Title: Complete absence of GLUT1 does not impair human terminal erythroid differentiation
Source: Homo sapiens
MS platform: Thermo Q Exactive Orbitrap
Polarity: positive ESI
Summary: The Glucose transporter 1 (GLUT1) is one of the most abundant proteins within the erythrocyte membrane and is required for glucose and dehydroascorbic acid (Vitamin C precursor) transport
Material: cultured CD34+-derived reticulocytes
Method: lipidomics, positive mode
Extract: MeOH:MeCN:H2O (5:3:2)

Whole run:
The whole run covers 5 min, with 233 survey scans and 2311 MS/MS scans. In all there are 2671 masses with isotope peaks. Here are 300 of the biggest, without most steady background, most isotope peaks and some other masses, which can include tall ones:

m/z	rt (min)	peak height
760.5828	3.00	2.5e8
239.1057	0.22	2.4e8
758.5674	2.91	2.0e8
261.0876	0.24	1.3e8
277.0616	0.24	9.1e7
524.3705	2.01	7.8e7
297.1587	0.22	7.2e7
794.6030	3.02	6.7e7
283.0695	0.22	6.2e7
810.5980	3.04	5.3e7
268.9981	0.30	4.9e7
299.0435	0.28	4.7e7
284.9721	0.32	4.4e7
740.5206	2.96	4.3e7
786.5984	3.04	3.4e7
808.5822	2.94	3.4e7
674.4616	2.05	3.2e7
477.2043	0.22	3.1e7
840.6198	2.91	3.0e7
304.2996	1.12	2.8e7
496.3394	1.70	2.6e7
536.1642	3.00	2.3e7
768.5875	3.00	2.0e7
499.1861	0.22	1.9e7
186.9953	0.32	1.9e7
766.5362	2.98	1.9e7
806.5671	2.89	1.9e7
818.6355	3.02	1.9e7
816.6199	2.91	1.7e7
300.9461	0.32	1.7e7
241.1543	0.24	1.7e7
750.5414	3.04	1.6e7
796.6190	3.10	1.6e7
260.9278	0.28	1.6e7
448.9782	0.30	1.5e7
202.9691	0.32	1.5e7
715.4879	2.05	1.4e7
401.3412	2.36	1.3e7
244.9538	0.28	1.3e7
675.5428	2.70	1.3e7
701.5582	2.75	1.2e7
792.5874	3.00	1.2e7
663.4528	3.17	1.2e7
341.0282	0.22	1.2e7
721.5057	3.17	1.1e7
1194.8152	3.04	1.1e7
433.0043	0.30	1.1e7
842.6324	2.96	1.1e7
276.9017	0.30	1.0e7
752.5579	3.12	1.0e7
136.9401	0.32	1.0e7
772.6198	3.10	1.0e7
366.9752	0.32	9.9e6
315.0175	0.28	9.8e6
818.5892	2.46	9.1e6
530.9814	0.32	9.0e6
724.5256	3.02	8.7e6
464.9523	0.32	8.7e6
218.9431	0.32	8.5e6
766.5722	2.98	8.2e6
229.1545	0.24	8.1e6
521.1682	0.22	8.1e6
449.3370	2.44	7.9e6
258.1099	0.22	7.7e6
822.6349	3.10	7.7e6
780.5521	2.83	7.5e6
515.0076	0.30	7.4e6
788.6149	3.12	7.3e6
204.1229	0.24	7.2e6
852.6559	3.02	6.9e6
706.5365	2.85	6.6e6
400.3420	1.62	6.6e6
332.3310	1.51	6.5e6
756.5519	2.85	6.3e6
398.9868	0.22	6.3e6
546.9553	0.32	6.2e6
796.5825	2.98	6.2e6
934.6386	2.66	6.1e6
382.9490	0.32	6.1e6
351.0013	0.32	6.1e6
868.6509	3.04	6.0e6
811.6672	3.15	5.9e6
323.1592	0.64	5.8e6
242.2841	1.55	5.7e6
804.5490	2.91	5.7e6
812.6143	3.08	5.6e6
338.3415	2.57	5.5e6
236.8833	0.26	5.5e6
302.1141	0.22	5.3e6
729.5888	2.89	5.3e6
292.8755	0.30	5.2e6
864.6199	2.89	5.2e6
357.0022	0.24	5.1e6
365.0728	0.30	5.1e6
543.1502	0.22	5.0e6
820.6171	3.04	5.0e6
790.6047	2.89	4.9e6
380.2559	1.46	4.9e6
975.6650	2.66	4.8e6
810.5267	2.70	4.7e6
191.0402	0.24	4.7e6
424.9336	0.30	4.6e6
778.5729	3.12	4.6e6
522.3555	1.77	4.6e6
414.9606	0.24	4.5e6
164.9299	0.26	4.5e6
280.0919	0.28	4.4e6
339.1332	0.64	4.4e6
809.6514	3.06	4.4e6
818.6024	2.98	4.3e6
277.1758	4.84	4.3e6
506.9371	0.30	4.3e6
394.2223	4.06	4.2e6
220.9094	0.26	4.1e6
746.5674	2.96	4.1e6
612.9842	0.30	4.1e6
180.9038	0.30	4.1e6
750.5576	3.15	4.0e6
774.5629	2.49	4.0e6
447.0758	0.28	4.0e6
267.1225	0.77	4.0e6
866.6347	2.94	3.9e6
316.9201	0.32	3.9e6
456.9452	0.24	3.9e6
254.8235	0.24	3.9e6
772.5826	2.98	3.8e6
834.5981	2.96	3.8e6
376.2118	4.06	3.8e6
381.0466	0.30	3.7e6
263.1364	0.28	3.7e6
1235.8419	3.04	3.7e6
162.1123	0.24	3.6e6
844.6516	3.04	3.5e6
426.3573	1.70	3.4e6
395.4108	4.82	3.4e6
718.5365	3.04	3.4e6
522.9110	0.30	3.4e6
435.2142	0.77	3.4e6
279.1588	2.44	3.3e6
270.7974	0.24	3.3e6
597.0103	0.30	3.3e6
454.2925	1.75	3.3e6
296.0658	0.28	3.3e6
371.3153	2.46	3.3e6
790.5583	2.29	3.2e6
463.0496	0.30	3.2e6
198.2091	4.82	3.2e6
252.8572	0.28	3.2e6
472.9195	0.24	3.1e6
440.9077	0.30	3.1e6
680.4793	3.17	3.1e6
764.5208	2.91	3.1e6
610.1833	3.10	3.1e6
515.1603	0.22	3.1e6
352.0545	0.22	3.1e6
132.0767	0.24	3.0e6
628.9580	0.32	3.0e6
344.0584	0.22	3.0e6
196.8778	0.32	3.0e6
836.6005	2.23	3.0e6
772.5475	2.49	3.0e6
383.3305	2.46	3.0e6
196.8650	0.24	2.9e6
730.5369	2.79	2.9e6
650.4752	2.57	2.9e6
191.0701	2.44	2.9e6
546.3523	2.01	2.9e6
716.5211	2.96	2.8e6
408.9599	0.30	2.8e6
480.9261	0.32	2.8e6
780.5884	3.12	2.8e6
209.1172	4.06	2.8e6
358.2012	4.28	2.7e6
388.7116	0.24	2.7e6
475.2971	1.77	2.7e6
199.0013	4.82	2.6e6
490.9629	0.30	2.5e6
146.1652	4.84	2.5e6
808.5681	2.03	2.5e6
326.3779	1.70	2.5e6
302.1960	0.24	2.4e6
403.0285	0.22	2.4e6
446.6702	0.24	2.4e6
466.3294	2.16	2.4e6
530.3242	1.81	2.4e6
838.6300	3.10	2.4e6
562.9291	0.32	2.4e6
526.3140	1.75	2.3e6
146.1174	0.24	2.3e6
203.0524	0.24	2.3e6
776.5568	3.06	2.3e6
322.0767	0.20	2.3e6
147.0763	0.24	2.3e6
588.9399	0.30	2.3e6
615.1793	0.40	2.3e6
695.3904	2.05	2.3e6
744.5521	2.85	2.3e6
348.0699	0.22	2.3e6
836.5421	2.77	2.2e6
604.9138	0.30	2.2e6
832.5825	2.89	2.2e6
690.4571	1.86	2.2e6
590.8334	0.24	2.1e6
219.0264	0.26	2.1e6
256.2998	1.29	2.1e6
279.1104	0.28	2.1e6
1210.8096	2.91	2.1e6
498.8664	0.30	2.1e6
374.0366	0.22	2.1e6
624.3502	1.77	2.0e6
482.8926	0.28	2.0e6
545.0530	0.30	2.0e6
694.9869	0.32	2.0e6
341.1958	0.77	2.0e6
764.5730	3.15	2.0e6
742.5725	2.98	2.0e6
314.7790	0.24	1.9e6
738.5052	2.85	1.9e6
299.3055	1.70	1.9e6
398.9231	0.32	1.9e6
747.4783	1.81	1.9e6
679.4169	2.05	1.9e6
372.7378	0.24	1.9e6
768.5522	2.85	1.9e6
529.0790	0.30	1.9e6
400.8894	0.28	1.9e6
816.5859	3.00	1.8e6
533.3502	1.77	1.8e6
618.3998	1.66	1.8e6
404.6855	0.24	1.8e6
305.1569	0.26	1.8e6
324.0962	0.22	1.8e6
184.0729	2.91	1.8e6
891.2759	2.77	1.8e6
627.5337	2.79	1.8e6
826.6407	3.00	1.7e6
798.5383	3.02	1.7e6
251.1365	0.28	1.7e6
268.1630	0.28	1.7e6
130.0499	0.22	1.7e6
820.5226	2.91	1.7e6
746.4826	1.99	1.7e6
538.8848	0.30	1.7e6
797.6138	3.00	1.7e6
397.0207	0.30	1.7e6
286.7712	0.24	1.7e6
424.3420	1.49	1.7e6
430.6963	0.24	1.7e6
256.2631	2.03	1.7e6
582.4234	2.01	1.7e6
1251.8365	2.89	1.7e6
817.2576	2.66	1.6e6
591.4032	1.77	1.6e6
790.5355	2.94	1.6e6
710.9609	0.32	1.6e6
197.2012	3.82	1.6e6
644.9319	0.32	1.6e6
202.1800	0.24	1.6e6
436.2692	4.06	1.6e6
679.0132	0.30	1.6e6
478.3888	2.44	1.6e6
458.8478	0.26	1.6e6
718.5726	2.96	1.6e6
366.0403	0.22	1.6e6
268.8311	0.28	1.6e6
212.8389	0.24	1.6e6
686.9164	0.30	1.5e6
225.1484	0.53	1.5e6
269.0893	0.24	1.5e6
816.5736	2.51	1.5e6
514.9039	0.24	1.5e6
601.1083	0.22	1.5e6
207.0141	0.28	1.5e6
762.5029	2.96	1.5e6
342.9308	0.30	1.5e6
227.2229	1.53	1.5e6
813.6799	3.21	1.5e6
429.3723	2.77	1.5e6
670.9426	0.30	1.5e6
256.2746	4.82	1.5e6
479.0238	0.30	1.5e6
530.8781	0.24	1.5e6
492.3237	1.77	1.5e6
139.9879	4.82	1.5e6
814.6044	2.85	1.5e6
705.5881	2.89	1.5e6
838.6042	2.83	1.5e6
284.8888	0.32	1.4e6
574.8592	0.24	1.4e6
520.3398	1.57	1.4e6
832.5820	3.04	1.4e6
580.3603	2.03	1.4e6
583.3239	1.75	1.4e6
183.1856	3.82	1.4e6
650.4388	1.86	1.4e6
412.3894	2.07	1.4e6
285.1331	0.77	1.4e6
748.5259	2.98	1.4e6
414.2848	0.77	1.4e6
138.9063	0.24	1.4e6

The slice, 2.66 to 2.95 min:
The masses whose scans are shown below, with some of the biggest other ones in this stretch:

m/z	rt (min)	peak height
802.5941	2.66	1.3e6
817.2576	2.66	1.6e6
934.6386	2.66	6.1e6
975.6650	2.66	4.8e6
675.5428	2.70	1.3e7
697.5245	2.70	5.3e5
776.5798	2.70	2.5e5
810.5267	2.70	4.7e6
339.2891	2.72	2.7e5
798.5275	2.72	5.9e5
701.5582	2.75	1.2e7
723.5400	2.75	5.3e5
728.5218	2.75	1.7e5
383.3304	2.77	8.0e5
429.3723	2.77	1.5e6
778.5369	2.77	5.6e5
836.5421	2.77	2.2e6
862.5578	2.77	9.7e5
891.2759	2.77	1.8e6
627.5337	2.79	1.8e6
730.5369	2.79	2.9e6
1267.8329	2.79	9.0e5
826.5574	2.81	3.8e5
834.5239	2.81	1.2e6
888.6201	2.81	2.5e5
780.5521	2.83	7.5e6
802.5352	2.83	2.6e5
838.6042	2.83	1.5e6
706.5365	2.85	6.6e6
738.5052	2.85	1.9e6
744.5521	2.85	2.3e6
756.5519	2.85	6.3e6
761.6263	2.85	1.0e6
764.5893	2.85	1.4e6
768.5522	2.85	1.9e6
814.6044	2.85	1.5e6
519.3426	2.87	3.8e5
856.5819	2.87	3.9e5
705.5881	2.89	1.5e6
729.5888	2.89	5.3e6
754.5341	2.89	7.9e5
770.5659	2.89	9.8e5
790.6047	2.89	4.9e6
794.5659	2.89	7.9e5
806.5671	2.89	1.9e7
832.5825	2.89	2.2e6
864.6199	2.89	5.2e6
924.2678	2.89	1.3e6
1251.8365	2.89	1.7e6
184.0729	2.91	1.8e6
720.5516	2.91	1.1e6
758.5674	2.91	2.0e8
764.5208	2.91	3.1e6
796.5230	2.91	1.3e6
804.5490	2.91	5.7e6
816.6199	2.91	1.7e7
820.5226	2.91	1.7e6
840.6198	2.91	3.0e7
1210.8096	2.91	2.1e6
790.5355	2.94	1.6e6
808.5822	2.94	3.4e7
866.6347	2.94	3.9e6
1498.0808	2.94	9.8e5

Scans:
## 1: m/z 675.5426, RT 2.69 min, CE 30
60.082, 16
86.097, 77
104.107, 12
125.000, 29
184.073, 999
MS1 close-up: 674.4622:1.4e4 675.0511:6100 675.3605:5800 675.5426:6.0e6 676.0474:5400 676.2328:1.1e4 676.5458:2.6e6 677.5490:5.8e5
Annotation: sphingomyelin; SM 32:1;O2; C37H75N2O6P; [M+H]+.
Peak assignments:
m/z 184.073 C5H15NO4P+
m/z 86.097 C5H12N+

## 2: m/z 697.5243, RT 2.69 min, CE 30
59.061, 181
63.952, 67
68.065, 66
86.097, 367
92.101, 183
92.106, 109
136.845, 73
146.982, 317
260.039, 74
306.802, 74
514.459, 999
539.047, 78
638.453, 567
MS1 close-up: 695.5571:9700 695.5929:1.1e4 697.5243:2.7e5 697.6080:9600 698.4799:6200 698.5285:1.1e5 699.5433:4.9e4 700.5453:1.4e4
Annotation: Appears at about the same time as scan 1, and the two masses fit one molecule, C37H75N2O6P, as [M+H]+ there and [M+Na]+ here. So this ion is probably C37H75N2NaO6P+.
Peak assignments:
m/z 638.453 C34H66NNaO6P+ (loss of C3H9N)
m/z 146.982 C2H5NaO4P+
m/z 86.097 C5H12N+
m/z 59.061 C2H7N2+

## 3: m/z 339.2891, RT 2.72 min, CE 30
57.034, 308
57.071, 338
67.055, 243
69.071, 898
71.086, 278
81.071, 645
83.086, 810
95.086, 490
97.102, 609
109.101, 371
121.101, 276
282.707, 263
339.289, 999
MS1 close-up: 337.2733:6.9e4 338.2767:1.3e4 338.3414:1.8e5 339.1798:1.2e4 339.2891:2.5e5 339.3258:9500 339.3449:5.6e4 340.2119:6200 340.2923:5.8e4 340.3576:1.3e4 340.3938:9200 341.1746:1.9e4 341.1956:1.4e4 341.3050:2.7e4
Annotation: Ion formula C21H39O3+; adduct and structure open. (p = 1.00).
Peak assignments:
m/z 339.289 precursor
m/z 121.101 C9H13+
m/z 109.101 C8H13+
m/z 97.102 C7H13+
m/z 95.086 C7H11+
m/z 83.086 C6H11+
m/z 81.071 C6H9+
m/z 71.086 C5H11+
m/z 69.071 C5H9+
m/z 67.055 C5H7+
m/z 57.071 C4H9+
m/z 57.034 C3H5O+

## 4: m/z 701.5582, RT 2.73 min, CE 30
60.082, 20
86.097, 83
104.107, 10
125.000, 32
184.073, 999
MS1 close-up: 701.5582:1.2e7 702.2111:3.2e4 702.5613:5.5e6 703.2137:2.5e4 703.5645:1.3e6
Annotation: sphingomyelin; SM 34:2;O2; C39H77N2O6P; [M+H]+.
Peak assignments:
m/z 184.073 C5H15NO4P+
m/z 86.097 C5H12N+

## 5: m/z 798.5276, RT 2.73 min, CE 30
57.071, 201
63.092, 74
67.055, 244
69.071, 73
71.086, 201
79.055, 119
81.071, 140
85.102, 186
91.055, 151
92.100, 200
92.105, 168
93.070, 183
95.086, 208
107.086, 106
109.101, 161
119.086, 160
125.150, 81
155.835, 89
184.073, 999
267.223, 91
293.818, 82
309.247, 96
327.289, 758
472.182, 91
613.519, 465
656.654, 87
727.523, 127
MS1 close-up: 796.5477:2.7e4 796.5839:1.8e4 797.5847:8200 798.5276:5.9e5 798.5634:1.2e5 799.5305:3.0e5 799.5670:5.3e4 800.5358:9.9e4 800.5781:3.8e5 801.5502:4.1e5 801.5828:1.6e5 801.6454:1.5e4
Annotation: PS 37:4, C43H76NO10P, [M+H]+; phosphatidylserine by its class-specific fragments.
Peak assignments:
m/z 119.086 C9H11+
m/z 109.101 C8H13+
m/z 107.086 C8H11+
m/z 95.086 C7H11+
m/z 93.070 C7H9+
m/z 91.055 C7H7+
m/z 85.102 C6H13+
m/z 81.071 C6H9+
m/z 79.055 C6H7+
m/z 71.086 C5H11+
m/z 69.071 C5H9+
m/z 67.055 C5H7+
m/z 57.071 C4H9+

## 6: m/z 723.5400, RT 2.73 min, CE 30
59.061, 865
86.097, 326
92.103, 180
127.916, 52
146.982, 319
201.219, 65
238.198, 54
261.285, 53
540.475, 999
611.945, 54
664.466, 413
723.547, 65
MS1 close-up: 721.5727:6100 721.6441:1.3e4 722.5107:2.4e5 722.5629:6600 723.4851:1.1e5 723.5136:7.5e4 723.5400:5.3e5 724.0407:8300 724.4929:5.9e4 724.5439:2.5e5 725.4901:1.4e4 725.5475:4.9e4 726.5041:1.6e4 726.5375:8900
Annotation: Comes out with scan 4, and together they fit one molecule, C39H77N2O6P, as [M+H]+ there and [M+Na]+ here. So this ion is probably C39H77N2NaO6P+.

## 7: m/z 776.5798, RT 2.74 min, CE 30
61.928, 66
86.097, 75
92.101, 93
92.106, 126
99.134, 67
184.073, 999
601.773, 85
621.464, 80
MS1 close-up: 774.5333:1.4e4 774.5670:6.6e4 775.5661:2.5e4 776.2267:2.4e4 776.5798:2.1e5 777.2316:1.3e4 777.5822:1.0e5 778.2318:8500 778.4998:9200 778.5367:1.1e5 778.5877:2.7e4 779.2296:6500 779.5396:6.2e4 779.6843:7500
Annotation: A weak lead: PC 34:1;O, C42H82NO9P, [M+H]+. (p = 0.57).
Peak assignments:
m/z 184.073 C5H15NO4P+
m/z 86.097 C5H12N+

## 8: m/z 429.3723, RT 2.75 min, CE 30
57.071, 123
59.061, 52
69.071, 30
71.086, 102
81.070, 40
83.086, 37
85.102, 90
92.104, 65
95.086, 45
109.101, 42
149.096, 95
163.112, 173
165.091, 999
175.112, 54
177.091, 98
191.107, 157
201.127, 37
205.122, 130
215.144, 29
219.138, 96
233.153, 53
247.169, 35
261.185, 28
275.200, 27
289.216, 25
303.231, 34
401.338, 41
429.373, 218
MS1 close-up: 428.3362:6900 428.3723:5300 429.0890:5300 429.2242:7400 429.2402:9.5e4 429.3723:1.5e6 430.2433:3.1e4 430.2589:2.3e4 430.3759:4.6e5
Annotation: Ion formula C29H49O2+; adduct and structure open. (p = 0.99).
Structure candidates, most likely first:
Cc1c(C)c2c(c(C)c1O)C=CC(C)(CCCC(C)CCCC(C)CCCC(C)C)O2 as [M+H]+ (12%)
Tocopherylquinone, CC1=C(C)C(=O)C(CCC(C)(O)CCCC(C)CCCC(C)CCCC(C)C)=C(C)C1=O as [M+H-H2O]+ (9%)
Cc1c(C)c2c(c(C)c1O)CCC(C)(CCCC(C)CCCC(C)CCCC(C)(C)O)O2 as [M+H-H2O]+ (4%)
13-hydroxy-alpha-tocopherol, Cc1c(C)c2c(c(C)c1O)CCC(C)(CCCC(C)CCCC(C)CCCC(C)CO)O2 as [M+H-H2O]+ (3%)
not listed (72%)
Peak assignments:
m/z 429.373 precursor
m/z 219.138 C14H19O2+
m/z 191.107 C12H15O2+
m/z 177.091 C11H13O2+
m/z 175.112 C12H15O+
m/z 165.091 C10H13O2+
m/z 163.112 C11H15O+
m/z 149.096 C10H13O+
m/z 109.101 C8H13+
m/z 95.086 C7H11+
m/z 85.102 C6H13+
m/z 71.086 C5H11+
m/z 57.071 C4H9+

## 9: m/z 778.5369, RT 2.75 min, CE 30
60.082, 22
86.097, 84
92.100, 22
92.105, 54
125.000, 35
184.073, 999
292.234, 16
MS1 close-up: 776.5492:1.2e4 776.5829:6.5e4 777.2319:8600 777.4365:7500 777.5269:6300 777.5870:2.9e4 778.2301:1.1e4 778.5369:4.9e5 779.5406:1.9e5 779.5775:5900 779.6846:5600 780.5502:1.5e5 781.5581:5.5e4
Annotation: Fragments are those of a phosphatidylcholine. Mass fits PC 36:6, C44H76NO8P, as [M+H]+.
Peak assignments:
m/z 184.073 C5H15NO4P+
m/z 86.097 C5H12N+

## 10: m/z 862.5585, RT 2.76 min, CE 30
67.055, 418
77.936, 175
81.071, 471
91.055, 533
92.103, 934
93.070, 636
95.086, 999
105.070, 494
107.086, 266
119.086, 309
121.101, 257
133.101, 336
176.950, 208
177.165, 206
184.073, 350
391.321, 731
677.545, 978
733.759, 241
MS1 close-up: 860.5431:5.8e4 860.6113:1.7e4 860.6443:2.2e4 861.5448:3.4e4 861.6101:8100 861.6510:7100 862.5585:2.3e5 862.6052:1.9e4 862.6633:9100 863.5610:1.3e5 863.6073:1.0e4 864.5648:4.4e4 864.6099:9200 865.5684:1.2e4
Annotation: [M+H]+ of PS 42:7, C48H80NO10P. (p = 0.95).
Peak assignments:
m/z 391.321 C25H43O3+
m/z 184.073 C5H15NO4P+
m/z 177.165 C13H21+
m/z 133.101 C10H13+
m/z 121.101 C9H13+
m/z 119.086 C9H11+
m/z 107.086 C8H11+
m/z 105.070 C8H9+
m/z 95.086 C7H11+
m/z 93.070 C7H9+
m/z 91.055 C7H7+
m/z 81.071 C6H9+
m/z 67.055 C5H7+

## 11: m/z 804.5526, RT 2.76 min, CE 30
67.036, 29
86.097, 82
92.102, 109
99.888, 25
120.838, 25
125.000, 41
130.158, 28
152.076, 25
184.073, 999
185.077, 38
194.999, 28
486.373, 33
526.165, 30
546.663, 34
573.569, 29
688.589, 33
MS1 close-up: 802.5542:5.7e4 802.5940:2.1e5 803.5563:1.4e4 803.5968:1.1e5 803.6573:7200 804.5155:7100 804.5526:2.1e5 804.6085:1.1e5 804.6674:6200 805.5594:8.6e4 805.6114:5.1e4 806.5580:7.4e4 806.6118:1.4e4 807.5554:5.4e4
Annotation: phosphatidylcholine; PC 38:7; C46H78NO8P; [M+H]+.
Peak assignments:
m/z 184.073 C5H15NO4P+
m/z 125.000 C2H6O4P+
m/z 86.097 C5H12N+

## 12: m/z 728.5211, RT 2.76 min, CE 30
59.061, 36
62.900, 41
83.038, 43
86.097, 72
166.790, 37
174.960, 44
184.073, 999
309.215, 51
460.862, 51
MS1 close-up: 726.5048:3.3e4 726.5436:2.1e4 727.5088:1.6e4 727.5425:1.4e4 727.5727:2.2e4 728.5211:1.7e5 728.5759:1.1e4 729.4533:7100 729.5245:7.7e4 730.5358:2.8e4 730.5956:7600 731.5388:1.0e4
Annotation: Ion formula C38H76NNaO8P+; adduct and structure open. This ion alone may not settle the call. (p = 0.98).
Peak assignments:
m/z 86.097 C5H12N+

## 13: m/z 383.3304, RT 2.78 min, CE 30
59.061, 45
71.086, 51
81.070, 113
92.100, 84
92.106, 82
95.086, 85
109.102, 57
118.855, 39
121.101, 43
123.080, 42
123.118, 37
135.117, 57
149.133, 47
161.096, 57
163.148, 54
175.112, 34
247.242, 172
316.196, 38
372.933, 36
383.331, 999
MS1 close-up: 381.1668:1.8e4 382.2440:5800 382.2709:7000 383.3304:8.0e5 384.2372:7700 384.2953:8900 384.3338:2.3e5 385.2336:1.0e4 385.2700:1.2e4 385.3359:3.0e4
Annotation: Tentatively Cholest-4,6-Dien-3-One, CC(C)CCCC(C)C1CCC2C3C=CC4=CC(=O)CCC4(C)C3CCC12C (C27H42O, [M+H]+). (p = 0.68).
Structure candidates for C27H42O [M+H]+, most likely first:
Cholest-4,6-Dien-3-One, CC(C)CCCC(C)C1CCC2C3C=CC4=CC(=O)CCC4(C)C3CCC12C (68%)
C=C1CCC(=O)CC1=CC=C1CCCC2(C)C1CCC2C(C)CCCC(C)C (4%)
not listed (28%)
Peak assignments:
m/z 383.331 precursor
m/z 247.242 C18H31+
m/z 175.112 C12H15O+
m/z 163.148 C12H19+
m/z 161.096 C11H13O+
m/z 149.133 C11H17+
m/z 135.117 C10H15+
m/z 123.118 C9H15+
m/z 123.080 C8H11O+
m/z 121.101 C9H13+
m/z 109.102 C8H13+
m/z 95.086 C7H11+
m/z 81.070 C6H9+
m/z 71.086 C5H11+

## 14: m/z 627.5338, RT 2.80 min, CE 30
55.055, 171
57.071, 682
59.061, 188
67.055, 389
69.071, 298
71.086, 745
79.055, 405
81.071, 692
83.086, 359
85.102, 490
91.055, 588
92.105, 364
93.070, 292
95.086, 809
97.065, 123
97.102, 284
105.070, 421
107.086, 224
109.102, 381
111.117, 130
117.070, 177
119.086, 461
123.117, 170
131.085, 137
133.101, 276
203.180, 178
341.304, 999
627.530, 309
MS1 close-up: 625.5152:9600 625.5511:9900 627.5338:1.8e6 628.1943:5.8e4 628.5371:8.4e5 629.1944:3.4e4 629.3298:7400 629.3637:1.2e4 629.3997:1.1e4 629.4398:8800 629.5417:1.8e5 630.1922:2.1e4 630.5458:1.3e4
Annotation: Best ion formula, uncertain: C41H71O4+. (p = 0.51).
Peak assignments:
m/z 627.530 precursor
m/z 203.180 C15H23+
m/z 133.101 C10H13+
m/z 131.085 C10H11+
m/z 123.117 C9H15+
m/z 119.086 C9H11+
m/z 117.070 C9H9+
m/z 111.117 C8H15+
m/z 109.102 C8H13+
m/z 107.086 C8H11+
m/z 105.070 C8H9+
m/z 97.102 C7H13+
m/z 97.065 C6H9O+
m/z 95.086 C7H11+
m/z 93.070 C7H9+
m/z 91.055 C7H7+
m/z 85.102 C6H13+
m/z 83.086 C6H11+
m/z 81.071 C6H9+
m/z 79.055 C6H7+
m/z 71.086 C5H11+
m/z 69.071 C5H9+
m/z 67.055 C5H7+
m/z 57.071 C4H9+
m/z 55.055 C4H7+

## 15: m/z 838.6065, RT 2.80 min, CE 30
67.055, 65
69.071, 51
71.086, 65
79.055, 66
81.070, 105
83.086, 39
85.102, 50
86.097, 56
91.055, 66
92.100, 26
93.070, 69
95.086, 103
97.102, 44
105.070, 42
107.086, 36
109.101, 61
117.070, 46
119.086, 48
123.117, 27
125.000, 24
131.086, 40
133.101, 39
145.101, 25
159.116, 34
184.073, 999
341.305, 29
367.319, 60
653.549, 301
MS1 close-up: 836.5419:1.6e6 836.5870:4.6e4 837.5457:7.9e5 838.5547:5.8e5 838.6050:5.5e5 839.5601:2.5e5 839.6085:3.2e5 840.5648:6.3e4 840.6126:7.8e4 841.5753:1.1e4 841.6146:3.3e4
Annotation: No confident match or formula. The spectrum may be mixed.

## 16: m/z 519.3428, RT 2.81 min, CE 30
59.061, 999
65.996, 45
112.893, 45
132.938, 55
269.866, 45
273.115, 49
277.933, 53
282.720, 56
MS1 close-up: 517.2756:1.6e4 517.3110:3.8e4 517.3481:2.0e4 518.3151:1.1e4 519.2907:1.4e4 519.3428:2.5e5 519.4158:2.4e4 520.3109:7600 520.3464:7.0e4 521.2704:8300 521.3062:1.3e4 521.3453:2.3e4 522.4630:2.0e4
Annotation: Best ion formula, uncertain: C29H47N2O6+. This ion alone may not settle the call. (p = 0.74).
Peak assignments:
m/z 59.061 C2H7N2+

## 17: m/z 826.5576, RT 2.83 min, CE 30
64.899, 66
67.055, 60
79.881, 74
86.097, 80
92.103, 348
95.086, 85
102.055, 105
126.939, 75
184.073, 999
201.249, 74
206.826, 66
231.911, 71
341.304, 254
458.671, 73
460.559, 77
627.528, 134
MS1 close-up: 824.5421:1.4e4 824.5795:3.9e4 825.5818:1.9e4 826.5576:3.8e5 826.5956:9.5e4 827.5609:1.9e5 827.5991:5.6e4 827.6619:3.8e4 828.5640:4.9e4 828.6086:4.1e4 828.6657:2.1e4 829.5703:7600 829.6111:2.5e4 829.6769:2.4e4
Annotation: Best ion formula, uncertain: C45H81NO10P+. The call may need more than this one scan. (p = 0.65).
Structure candidates for C45H80NO10P [M+H]+, most likely first:
CCCCCC=CCC=CCC=CCC=CCCCC(=O)OC(COC(=O)CCCCCCCCCCCCCCCCC)COP(=O)(O)OCCNCC(=O)O (15%)
not listed (85%)
Peak assignments:
m/z 184.073 C5H15NO4P+
m/z 102.055 C4H8NO2+
m/z 95.086 C7H11+
m/z 86.097 C5H12N+
m/z 67.055 C5H7+

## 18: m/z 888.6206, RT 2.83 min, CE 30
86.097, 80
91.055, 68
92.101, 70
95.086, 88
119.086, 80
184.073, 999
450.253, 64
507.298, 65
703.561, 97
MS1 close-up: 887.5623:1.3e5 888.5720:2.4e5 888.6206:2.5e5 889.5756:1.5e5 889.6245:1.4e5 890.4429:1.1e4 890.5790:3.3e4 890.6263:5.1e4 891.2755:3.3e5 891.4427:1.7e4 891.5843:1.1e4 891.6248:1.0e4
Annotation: No confident match or formula.

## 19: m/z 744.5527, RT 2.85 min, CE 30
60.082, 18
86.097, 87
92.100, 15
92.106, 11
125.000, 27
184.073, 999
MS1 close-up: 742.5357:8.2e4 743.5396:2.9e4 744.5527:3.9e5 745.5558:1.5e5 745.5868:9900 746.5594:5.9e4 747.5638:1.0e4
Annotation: Ion formula C41H79NO8P+; adduct and structure open. (p = 1.00).
Peak assignments:
m/z 184.073 C5H15NO4P+
m/z 86.097 C5H12N+

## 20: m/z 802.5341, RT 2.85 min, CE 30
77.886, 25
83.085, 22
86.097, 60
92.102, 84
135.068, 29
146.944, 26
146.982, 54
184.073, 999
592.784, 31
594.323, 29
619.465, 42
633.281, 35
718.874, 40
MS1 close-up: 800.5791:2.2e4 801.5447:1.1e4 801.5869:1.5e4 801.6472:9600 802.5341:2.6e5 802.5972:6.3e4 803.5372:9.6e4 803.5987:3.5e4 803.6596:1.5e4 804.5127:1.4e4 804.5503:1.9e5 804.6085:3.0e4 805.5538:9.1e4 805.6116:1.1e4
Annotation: Ion formula C44H78NNaO8P+; adduct and structure open. This ion alone may not settle the call. (p = 0.98).
Peak assignments:
m/z 146.982 C2H5NaO4P+
m/z 86.097 C5H12N+

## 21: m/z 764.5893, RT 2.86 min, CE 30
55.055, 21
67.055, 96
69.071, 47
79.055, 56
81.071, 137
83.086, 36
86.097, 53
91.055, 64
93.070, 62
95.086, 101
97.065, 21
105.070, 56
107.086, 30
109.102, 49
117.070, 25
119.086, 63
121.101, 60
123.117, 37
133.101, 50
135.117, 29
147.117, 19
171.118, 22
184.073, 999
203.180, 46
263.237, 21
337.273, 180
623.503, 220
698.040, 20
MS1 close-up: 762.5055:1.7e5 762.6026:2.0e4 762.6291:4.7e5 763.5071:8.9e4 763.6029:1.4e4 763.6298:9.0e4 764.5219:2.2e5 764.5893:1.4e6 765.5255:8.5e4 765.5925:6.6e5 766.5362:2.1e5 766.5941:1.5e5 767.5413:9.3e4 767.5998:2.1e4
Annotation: No confident match or formula.

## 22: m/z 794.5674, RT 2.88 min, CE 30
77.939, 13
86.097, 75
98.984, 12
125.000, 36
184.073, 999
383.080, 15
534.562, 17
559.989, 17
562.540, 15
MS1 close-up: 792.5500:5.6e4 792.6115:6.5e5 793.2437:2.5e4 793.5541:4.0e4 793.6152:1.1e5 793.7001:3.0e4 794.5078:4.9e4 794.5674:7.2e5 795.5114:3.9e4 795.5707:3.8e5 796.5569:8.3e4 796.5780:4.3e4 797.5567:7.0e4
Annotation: Ion formula C45H81NO8P+; adduct and structure open. (p = 1.00).
Peak assignments:
m/z 184.073 C5H15NO4P+
m/z 86.097 C5H12N+

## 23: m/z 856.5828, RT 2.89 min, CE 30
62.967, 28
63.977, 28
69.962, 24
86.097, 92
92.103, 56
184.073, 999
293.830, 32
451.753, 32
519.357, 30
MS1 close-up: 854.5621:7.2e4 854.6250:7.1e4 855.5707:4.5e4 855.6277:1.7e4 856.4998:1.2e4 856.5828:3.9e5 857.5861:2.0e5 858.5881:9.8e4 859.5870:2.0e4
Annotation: Ion formula C48H84NNaO8P+; adduct and structure open. (p = 0.98). Likely class: Glycerophospholipids. This ion alone may not settle the call.
Peak assignments:
m/z 86.097 C5H12N+

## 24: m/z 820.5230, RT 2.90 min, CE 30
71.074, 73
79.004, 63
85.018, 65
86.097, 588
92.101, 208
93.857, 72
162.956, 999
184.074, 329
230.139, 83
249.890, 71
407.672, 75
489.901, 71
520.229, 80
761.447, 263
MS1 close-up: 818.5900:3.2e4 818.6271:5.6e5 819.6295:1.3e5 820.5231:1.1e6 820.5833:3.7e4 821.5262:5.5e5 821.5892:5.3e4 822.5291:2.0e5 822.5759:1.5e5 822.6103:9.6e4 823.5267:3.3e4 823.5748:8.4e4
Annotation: Ion formula C42H81KNNaO8P+; adduct and structure open. This ion alone may not settle the call. (p = 0.93).
Peak assignments:
m/z 230.139 C11H20NO4+
m/z 86.097 C5H12N+

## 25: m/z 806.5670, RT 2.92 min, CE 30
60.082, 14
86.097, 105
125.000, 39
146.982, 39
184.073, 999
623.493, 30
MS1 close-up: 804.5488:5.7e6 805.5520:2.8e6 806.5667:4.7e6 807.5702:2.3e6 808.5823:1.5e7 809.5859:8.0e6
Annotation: [M+H]+ of PC 38:6, C46H80NO8P. (p = 0.97).
Peak assignments:
m/z 184.073 C5H15NO4P+
m/z 86.097 C5H12N+

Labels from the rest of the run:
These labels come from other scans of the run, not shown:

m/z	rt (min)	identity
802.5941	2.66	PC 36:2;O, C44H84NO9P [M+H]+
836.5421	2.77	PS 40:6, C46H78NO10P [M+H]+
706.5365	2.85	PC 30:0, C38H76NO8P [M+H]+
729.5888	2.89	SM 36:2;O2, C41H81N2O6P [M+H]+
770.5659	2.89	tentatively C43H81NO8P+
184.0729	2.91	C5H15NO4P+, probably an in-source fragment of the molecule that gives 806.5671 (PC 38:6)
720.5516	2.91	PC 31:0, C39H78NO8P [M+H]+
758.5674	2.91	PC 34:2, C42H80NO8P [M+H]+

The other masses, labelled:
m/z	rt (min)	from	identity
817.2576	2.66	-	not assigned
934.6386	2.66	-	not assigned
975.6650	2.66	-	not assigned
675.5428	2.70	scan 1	SM 32:1;O2, C37H75N2O6P [M+H]+
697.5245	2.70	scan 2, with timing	probably [M+Na]+ of the molecule that gives 675.5428 (SM 32:1;O2)
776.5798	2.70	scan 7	tentatively PC 34:1;O, C42H82NO9P [M+H]+
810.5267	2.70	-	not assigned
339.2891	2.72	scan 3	C21H39O3+
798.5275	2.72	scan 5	PS 37:4, C43H76NO10P [M+H]+
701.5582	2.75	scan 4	SM 34:2;O2, C39H77N2O6P [M+H]+
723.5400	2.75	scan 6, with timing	probably [M+Na]+ of the molecule that gives 701.5582 (SM 34:2;O2)
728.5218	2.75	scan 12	probably C38H76NNaO8P+
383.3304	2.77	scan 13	tentatively Cholest-4,6-Dien-3-One, C27H42O [M+H]+
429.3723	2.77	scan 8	C29H49O2+
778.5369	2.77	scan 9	PC 36:6, C44H76NO8P [M+H]+
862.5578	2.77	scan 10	PS 42:7, C48H80NO10P [M+H]+
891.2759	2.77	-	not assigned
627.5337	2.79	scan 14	tentatively C41H71O4+
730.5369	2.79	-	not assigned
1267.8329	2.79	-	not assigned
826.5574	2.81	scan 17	tentatively C45H81NO10P+
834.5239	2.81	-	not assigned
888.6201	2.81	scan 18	not assigned
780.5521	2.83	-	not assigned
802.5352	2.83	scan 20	probably C44H78NNaO8P+
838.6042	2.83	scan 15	not assigned
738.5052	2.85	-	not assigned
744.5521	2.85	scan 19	C41H79NO8P+
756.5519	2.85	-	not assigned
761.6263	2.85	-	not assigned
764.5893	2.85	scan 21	not assigned
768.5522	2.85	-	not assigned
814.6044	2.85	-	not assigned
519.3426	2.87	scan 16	tentatively C29H47N2O6+
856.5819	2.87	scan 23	probably C48H84NNaO8P+
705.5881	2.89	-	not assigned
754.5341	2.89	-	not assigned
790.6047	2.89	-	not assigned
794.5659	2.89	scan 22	C45H81NO8P+
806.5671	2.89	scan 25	PC 38:6, C46H80NO8P [M+H]+
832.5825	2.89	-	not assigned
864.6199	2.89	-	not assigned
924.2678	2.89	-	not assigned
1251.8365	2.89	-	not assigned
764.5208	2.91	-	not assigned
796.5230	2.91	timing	probably [M+K]+ of the molecule that gives 758.5674 (PC 34:2)
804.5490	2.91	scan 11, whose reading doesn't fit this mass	not assigned
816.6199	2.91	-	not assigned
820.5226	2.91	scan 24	probably C42H81KNNaO8P+
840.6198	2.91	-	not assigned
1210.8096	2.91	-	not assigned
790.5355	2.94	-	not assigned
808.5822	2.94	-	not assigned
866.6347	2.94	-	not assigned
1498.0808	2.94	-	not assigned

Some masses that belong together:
- At 2.70 min, 2 masses probably come from one molecule, SM 32:1;O2 (C37H75N2O6P): 675.5428 [M+H]+ and 697.5245 [M+Na]+.
- At 2.75 min, 2 masses probably come from one molecule, SM 34:2;O2 (C39H77N2O6P): 701.5582 [M+H]+ and 723.5400 [M+Na]+.
- At 2.89 min, 2 masses probably come from one molecule, PC 38:6 (C46H80NO8P): 806.5671 [M+H]+ and 184.0729 fragment.
- At 2.91 min, 2 masses probably come from one molecule, PC 34:2 (C42H80NO8P): 758.5674 [M+H]+ and 796.5230 [M+K]+.